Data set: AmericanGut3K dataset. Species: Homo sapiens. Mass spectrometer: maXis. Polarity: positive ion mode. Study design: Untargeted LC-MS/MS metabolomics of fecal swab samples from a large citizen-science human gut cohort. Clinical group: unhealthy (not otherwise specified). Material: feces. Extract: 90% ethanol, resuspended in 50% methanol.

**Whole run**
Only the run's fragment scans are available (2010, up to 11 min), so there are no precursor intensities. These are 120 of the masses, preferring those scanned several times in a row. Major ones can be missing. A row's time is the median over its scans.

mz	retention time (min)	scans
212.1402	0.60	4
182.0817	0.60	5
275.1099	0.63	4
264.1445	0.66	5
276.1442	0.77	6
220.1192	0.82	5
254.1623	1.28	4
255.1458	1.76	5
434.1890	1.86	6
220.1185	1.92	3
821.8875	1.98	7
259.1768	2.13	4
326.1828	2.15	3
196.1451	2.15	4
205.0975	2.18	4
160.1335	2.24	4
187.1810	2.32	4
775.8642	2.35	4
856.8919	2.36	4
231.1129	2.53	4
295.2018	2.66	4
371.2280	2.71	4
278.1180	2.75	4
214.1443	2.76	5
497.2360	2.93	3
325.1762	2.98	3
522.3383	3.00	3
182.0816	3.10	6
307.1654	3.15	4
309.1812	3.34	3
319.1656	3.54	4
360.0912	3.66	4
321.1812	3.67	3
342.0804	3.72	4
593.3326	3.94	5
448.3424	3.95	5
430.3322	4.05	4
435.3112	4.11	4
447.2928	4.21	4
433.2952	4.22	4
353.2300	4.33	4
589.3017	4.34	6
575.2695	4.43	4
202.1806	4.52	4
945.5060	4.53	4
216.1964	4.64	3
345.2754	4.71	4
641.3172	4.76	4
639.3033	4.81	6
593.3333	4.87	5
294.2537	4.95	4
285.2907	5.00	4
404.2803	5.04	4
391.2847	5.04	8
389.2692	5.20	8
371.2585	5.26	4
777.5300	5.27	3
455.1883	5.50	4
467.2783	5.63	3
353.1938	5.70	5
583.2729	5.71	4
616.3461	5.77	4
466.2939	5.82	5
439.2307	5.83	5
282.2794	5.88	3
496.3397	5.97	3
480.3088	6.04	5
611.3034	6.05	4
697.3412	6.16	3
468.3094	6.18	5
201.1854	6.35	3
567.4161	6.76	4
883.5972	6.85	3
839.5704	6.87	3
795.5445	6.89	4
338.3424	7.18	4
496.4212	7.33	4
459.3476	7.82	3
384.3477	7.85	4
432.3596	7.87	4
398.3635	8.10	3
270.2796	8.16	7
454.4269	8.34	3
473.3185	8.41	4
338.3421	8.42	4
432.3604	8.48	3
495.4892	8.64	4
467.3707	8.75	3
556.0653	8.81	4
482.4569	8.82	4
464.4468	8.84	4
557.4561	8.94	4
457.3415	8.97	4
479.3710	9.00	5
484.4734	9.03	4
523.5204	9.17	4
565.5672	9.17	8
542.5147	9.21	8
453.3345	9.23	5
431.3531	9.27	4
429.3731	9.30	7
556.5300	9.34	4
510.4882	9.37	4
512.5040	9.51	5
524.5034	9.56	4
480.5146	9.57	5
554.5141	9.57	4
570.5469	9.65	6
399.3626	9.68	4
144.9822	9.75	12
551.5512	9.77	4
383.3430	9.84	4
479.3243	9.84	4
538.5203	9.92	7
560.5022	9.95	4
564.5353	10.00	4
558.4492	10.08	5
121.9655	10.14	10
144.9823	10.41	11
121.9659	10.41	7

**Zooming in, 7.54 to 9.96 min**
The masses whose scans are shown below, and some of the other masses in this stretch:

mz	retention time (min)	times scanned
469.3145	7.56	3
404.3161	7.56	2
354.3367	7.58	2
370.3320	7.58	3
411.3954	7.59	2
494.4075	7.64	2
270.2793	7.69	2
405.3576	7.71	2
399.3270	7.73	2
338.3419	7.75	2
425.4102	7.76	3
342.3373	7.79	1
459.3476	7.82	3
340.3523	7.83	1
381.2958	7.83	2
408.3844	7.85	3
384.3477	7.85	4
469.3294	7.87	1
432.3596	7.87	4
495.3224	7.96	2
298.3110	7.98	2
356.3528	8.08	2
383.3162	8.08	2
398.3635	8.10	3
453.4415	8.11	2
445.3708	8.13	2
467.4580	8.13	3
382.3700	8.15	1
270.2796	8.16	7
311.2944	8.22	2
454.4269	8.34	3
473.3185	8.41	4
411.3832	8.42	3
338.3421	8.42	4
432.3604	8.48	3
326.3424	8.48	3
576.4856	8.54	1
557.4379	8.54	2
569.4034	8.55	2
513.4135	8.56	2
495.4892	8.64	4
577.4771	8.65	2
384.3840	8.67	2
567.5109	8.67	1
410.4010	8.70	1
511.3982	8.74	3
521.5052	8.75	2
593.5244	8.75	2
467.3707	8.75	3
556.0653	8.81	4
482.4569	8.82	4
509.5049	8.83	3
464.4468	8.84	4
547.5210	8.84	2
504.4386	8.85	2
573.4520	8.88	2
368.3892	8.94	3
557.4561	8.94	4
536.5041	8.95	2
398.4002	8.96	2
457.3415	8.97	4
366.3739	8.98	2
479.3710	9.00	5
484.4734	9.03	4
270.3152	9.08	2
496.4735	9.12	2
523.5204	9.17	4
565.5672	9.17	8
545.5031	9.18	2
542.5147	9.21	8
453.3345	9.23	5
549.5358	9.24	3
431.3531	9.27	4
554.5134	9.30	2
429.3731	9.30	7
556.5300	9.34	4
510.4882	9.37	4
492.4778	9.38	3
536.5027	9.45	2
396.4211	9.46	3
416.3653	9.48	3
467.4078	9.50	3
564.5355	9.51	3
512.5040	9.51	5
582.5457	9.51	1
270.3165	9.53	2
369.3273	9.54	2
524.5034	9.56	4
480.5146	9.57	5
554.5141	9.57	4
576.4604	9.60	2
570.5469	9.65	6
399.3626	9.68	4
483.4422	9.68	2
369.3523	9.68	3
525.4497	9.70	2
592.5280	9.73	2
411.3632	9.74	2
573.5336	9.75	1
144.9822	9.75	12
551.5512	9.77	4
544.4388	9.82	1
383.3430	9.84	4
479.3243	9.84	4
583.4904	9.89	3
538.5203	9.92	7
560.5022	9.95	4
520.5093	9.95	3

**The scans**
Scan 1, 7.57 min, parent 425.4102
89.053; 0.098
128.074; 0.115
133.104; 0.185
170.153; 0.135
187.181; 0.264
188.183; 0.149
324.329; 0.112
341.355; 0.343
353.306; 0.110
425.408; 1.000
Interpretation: Unassigned.

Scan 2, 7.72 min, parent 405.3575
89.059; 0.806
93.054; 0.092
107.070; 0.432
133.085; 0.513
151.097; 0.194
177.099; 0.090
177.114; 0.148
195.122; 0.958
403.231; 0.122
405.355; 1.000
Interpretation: Ranked ion formulas (unconfirmed): C23H49O5+ 0.78. If right, neutral C23H48O5, [M+H]+. Low-mass fragments fit 107.070 C4H11O3+, 93.054 C3H9O3+, 89.059 C4H9O2+.

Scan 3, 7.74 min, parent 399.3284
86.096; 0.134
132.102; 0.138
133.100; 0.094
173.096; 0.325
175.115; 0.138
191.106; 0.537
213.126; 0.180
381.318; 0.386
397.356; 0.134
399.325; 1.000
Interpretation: Neutral losses: H2O to 381.318. Low-mass fragments fit 132.102 C6H14NO2+, 86.096 C5H12N+.

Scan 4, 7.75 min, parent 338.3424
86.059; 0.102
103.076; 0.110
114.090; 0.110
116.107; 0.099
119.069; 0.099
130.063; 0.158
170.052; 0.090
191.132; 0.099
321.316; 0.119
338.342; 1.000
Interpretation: C22H44NO+; most likely C22H43NO as [M+H]+. No structure assigned.

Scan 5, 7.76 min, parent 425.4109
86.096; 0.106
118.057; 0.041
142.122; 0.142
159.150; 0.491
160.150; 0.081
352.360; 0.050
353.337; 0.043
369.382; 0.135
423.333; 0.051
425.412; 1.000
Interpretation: Ion formula probably C26H53N2O2+. Estimated probability 0.59.

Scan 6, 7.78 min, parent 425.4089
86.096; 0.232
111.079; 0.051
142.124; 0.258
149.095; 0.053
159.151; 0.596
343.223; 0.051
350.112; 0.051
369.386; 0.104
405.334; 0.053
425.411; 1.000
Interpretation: Low-mass fragments fit 86.096 C5H12N+.

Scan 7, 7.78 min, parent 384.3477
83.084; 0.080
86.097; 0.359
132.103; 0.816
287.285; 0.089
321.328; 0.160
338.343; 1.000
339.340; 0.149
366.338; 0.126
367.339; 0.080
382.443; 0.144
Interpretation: C23H46NO3+; most likely C23H45NO3 as [M+H]+. No structure assigned.

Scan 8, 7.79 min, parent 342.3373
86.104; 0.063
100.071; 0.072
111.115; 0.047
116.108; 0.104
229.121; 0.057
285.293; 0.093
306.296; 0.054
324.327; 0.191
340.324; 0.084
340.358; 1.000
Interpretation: Ion formula probably C21H44NO2+. Some main peaks are unassigned, so the spectrum may be mixed.

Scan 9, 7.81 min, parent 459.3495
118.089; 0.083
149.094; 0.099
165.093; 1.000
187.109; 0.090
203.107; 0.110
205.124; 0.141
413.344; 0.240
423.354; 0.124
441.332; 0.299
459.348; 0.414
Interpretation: Ion formula probably C29H47O4+. A better scan would help confirm this. Some main peaks are unassigned, so the spectrum may be mixed.

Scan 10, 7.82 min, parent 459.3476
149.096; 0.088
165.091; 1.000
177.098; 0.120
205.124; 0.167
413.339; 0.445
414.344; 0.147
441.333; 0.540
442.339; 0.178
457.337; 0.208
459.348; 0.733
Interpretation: The ion is C29H47O4+. A better scan would help confirm this. Estimated probability 0.93.

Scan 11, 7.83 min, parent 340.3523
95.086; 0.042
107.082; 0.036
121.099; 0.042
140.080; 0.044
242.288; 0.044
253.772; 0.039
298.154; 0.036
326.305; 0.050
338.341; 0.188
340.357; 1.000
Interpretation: Low-mass fragments fit 107.082 C3H11N2O2+, 95.086 C7H11+.

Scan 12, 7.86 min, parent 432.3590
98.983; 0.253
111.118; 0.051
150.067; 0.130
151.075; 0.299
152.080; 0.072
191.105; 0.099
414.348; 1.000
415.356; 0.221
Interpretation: Ion formula probably C26H46N3O2+. A better scan would help confirm this. Estimated probability 0.81.

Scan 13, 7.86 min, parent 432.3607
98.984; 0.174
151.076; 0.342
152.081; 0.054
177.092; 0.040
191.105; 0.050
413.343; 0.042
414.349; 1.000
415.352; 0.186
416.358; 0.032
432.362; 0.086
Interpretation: Ion formula probably C26H46N3O2+. A better scan would help confirm this. Estimated probability 0.71.

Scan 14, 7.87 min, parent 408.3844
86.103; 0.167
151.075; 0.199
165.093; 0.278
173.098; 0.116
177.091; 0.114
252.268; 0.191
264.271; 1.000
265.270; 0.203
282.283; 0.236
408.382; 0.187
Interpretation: Ion formula probably C26H50NO2+.

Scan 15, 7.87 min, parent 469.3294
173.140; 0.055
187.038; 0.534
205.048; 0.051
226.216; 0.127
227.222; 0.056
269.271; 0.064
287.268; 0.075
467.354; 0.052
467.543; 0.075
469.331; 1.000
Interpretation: Ion formula probably C28H46NaO4+. A better scan would help confirm this.

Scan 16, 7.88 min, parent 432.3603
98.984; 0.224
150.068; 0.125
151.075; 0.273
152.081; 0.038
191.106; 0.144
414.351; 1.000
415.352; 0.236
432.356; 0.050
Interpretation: Ion formula probably C26H46N3O2+. A better scan would help confirm this.

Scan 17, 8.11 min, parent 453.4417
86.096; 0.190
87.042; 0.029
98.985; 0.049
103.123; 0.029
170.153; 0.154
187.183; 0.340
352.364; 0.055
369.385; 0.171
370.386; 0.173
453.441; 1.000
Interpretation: The ion is C28H57N2O2+. A better scan would help confirm this.

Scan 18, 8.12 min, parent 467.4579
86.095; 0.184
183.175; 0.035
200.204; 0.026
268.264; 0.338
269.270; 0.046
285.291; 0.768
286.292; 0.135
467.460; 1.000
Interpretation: Ranked ion formulas (unconfirmed): C29H59N2O2+ 0.36.

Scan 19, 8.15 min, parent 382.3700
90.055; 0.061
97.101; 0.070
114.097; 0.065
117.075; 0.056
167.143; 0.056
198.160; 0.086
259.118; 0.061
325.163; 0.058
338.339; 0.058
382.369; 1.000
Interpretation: Ion formula probably C24H48NO2+. A better scan would help confirm this.

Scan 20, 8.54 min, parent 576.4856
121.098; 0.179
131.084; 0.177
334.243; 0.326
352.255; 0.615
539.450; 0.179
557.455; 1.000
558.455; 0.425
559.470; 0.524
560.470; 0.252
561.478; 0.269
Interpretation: Unknown.

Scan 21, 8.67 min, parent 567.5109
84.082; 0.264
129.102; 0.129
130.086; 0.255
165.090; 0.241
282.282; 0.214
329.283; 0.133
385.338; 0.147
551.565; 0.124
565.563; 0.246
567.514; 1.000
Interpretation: Low-mass fragments fit 130.086 C6H12NO2+.

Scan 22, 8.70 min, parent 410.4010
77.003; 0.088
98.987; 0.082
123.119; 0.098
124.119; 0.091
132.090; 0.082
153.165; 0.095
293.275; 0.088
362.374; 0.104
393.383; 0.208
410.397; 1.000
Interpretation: Ion formula probably C26H52NO2+. A better scan would help confirm this.

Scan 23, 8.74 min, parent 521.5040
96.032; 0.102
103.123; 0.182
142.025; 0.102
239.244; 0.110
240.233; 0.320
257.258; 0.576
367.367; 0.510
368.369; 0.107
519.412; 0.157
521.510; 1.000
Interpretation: Low-mass fragments fit 103.123 C5H15N2+.

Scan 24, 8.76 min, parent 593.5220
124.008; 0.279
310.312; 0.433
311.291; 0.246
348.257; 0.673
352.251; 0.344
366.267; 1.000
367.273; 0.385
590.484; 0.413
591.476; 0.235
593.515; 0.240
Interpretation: Not annotated.

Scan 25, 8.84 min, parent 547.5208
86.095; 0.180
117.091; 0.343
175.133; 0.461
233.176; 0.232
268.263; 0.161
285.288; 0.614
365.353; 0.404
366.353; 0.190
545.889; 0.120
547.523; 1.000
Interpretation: Low-mass fragments fit 117.091 C6H13O2+.

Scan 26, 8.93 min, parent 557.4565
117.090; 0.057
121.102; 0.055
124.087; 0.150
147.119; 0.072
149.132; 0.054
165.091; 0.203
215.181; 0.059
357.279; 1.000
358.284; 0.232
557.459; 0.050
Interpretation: The ion is C36H61O4+. Estimated probability 0.97. Class: Steroids and steroid derivatives.

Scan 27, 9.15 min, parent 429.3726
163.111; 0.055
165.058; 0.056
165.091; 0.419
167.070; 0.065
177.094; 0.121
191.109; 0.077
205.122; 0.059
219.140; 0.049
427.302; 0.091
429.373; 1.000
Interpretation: The ion is C29H49O2+. Estimated probability 0.98.

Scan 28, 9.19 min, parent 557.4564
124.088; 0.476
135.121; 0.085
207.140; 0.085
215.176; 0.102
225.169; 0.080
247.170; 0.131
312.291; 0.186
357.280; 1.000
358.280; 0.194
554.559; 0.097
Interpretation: The ion is C36H61O4+. Estimated probability 0.96.

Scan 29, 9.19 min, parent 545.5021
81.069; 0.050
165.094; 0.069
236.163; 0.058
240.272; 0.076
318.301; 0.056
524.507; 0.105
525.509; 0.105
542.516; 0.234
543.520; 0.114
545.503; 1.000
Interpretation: Ion formula probably C33H66N2NaO2+. This ion alone may not settle the call.

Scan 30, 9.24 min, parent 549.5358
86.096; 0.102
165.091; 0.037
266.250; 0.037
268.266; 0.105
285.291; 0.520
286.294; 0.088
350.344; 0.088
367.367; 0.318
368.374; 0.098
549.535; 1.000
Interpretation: C35H69N2O2+; most likely C35H68N2O2 as [M+H]+. No structure assigned. Estimated probability 0.96. Class: Fatty Acyls.
Ranked candidates for C35H68N2O2 [M+H]+: CCCCCCCCC=CCCCCCCCC(=O)NCCCCCNC(=O)CCCCCCCCCCC (in silico) (15%); not listed (85%)

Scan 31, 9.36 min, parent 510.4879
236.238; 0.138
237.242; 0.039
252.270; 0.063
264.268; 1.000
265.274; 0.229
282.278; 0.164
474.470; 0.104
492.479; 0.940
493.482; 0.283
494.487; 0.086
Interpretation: Level 3: Cer 18:1;O2/14:0 | C32H63NO3 | [M+H]+.

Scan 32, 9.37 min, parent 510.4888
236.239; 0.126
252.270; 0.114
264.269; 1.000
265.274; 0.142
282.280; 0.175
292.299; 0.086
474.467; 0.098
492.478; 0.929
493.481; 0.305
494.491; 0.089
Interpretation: [M+H]+ of Cer 18:1;O2/14:0, C32H63NO3 (rule-based lipid annotation).

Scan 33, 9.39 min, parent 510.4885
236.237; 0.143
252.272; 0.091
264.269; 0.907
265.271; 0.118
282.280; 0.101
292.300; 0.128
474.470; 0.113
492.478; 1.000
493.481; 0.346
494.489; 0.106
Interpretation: ceramide; Cer 18:1;O2/14:0; C32H63NO3; [M+H]+.

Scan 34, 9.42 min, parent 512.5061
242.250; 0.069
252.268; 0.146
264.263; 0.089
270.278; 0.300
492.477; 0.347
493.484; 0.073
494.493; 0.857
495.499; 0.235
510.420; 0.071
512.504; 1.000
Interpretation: C32H66NO3+; most likely C32H65NO3 as [M+H]+. No structure assigned. Estimated probability 0.97. Class: Sphingolipids.

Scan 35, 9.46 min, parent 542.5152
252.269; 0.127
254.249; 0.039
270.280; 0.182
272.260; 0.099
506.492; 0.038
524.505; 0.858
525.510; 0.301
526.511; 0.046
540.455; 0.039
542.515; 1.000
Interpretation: C33H68NO4+; most likely C33H67NO4 as [M+H]+. No structure assigned. Estimated probability 0.97. Class: Sphingolipids.

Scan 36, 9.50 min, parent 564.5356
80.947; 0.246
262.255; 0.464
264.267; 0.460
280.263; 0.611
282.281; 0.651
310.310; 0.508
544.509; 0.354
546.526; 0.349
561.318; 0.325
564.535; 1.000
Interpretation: Cer 18:1;O2/18:1, C36H69NO3, [M+H]+; ceramide by its class-specific fragments.

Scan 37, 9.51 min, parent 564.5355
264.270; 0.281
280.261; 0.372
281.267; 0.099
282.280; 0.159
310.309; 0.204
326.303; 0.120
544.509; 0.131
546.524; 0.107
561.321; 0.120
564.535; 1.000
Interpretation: Level 3: Cer 18:1;O2/18:1 | C36H69NO3 | [M+H]+.

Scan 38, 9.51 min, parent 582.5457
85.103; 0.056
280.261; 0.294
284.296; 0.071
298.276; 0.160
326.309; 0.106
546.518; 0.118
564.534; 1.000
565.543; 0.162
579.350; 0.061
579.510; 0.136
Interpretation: Likely the lipid Cer 36:1;O3 (C36H71NO4, [M+H]+). Estimated probability 0.75.

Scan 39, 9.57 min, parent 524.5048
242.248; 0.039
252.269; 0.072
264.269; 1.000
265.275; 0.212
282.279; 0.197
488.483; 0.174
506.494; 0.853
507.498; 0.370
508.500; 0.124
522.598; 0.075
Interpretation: Cer 18:1;O2/15:0, C33H65NO3, [M+H]+; ceramide by its class-specific fragments. Double-bond positions are not determined.

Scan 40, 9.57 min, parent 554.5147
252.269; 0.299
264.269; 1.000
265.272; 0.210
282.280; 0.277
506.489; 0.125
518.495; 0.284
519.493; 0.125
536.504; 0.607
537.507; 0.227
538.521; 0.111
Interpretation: C34H68NO4+; most likely C34H67NO4 as [M+H]+. No structure assigned. Estimated probability 0.97. Class: Organooxygen compounds.

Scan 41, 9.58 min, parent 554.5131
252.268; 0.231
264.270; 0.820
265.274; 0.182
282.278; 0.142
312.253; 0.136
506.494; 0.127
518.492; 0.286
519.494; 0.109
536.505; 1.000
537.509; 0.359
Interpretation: C34H68NO4+; most likely C34H67NO4 as [M+H]+. No structure assigned. Estimated probability 0.98. Class: Organooxygen compounds.

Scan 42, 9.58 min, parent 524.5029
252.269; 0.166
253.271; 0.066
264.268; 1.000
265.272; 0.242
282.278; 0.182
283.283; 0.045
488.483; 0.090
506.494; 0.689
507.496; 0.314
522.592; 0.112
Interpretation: Fragments are those of a ceramide. Mass fits Cer 18:1;O2/15:0, C33H65NO3, as [M+H]+.

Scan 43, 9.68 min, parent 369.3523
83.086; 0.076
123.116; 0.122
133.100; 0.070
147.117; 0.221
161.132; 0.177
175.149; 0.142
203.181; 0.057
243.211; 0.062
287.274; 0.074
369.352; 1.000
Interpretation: The ion is C27H45+. Estimated probability 1.00. Class: Steroids and steroid derivatives. Possibly formed in the source.

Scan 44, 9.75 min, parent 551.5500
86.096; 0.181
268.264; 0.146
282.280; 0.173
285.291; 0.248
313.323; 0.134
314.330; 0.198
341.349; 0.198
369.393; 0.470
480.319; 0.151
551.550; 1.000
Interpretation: The ion is C35H71N2O2+. A better scan would help confirm this.

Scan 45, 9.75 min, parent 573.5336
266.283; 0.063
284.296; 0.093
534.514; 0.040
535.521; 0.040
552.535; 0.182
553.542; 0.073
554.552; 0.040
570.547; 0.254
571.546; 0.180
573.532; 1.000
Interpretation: The ion is C35H70N2NaO2+. This ion alone may not settle the call.

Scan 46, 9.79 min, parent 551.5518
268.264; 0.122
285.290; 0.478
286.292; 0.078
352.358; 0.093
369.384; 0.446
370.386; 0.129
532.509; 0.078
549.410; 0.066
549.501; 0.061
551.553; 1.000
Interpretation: C35H71N2O2+; most likely C35H70N2O2 as [M+H]+. No structure assigned. Estimated probability 0.95. Class: Fatty Acyls.
Ranked candidates for C35H70N2O2 [M+H]+: CCCCCCCCCCCCCCCCCC(=O)NCCCCCNC(=O)CCCCCCCCCCC (in silico) (17%); not listed (83%)

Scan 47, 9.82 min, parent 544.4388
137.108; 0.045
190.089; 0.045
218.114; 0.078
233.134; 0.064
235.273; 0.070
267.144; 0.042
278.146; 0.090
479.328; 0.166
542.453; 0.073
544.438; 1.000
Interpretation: Ion formula probably C34H58NO4+. A better scan would help confirm this.

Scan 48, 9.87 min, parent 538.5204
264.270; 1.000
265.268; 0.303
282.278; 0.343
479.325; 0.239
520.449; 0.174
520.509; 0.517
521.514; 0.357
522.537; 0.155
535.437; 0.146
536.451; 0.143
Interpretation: Cer 18:1;O2/16:0, C34H67NO3, [M+H]+; ceramide by its class-specific fragments. Double-bond positions are not determined.

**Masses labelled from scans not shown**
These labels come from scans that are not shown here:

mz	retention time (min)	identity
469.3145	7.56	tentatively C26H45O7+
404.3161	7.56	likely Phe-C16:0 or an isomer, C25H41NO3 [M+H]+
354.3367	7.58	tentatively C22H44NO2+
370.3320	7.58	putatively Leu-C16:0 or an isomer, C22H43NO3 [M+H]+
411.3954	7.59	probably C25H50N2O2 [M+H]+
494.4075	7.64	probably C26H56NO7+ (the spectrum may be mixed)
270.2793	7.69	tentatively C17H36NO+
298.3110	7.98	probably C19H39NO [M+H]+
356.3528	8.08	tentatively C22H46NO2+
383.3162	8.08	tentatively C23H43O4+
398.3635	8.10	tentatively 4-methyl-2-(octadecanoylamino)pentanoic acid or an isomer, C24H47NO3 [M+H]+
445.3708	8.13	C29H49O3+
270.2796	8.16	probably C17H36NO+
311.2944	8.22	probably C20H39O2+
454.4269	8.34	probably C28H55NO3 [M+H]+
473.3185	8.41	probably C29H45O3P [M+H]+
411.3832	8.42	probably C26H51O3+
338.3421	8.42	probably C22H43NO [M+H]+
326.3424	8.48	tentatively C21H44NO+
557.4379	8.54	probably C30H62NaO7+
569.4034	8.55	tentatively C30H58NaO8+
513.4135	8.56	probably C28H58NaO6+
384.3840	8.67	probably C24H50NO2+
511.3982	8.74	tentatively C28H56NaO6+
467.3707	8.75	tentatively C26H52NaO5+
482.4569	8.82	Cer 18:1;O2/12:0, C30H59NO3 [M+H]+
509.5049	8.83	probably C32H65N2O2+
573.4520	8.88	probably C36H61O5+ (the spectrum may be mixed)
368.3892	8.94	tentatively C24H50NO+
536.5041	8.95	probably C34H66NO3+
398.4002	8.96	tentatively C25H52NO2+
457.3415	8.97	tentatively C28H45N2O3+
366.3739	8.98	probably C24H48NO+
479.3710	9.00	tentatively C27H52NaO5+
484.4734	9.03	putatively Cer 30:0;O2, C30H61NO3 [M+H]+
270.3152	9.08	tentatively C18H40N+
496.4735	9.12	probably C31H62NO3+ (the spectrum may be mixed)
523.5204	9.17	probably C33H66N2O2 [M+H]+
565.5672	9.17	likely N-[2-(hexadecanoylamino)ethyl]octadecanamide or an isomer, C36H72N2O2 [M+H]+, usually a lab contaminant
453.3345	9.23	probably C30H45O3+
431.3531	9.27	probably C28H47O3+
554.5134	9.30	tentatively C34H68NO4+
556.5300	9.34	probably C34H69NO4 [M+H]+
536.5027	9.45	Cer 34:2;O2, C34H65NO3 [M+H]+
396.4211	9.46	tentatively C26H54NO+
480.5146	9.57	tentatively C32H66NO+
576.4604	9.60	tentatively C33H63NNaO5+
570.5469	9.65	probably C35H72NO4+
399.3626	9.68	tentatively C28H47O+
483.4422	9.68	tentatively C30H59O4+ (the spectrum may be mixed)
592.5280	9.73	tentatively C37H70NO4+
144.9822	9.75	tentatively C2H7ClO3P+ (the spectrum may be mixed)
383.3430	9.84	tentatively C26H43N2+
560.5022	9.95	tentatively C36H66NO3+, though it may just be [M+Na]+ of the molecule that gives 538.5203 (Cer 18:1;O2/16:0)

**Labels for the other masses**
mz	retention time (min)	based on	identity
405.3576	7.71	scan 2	not assigned
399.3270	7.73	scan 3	not assigned
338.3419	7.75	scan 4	probably C22H43NO [M+H]+
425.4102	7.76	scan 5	tentatively C26H53N2O2+
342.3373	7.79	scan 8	tentatively C21H44NO2+ (the spectrum may be mixed)
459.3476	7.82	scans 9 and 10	tentatively C29H47O4+ (the spectrum may be mixed)
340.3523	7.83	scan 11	not assigned
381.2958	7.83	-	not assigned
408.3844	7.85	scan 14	tentatively C26H50NO2+
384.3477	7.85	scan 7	probably C23H45NO3 [M+H]+
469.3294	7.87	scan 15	tentatively C28H46NaO4+
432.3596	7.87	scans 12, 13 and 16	tentatively C26H46N3O2+
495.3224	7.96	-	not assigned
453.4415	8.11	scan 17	probably C28H57N2O2+
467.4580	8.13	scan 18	not assigned
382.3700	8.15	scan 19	tentatively C24H48NO2+
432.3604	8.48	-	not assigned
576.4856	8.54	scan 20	not assigned
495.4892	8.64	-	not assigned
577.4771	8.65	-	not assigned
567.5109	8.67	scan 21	not assigned
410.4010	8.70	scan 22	tentatively C26H52NO2+
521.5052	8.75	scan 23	not assigned
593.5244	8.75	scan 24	not assigned
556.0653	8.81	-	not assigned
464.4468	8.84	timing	probably [M+H-H2O]+ of the molecule that gives 482.4569 (Cer 18:1;O2/12:0)
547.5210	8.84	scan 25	not assigned
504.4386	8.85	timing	probably [M+Na]+ of the molecule that gives 482.4569 (Cer 18:1;O2/12:0)
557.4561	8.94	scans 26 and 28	C36H61O4+
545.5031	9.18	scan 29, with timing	probably [M+Na]+ of the molecule that gives 523.5204 (C33H66N2O2)
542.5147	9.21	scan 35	probably C33H67NO4 [M+H]+
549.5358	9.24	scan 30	probably C35H68N2O2 [M+H]+
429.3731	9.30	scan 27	C29H49O2+
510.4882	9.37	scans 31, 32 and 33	Cer 18:1;O2/14:0, C32H63NO3 [M+H]+
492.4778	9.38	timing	probably [M+H-H2O]+ of the molecule that gives 510.4882 (Cer 18:1;O2/14:0)
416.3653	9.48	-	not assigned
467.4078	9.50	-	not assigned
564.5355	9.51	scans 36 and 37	Cer 18:1;O2/18:1, C36H69NO3 [M+H]+
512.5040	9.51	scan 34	probably C32H65NO3 [M+H]+
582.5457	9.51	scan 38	likely Cer 36:1;O3, C36H71NO4 [M+H]+
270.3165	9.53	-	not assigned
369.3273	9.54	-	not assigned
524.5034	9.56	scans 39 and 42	Cer 18:1;O2/15:0, C33H65NO3 [M+H]+
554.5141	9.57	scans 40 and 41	probably C34H67NO4 [M+H]+
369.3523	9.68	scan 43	C27H45+
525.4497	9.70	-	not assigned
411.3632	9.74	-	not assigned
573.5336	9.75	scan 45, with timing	probably [M+Na]+ of the molecule that gives 551.5512 (C35H70N2O2)
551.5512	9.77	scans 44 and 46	probably C35H70N2O2 [M+H]+
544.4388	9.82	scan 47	tentatively C34H58NO4+
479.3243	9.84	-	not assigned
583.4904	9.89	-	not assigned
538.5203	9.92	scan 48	Cer 18:1;O2/16:0, C34H67NO3 [M+H]+
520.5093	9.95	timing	probably [M+H-H2O]+ of the molecule that gives 538.5203 (Cer 18:1;O2/16:0)

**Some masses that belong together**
- At 8.82 min, 3 masses probably come from one molecule, Cer 18:1;O2/12:0 (C30H59NO3): 482.4569 [M+H]+, 504.4386 [M+Na]+ and 464.4468 [M+H-H2O]+.
- At 9.17 min, 2 masses probably come from one molecule, C33H66N2O2: 523.5204 [M+H]+ and 545.5031 [M+Na]+.
- At 9.37 min, 2 masses probably come from one molecule, Cer 18:1;O2/14:0 (C32H63NO3): 510.4882 [M+H]+ and 492.4778 [M+H-H2O]+.
- At 9.77 min, 2 masses probably come from one molecule, C35H70N2O2: 551.5512 [M+H]+ and 573.5336 [M+Na]+.
- At 9.92 min, 2 masses probably come from one molecule, Cer 18:1;O2/16:0 (C34H67NO3): 538.5203 [M+H]+ and 520.5093 [M+H-H2O]+.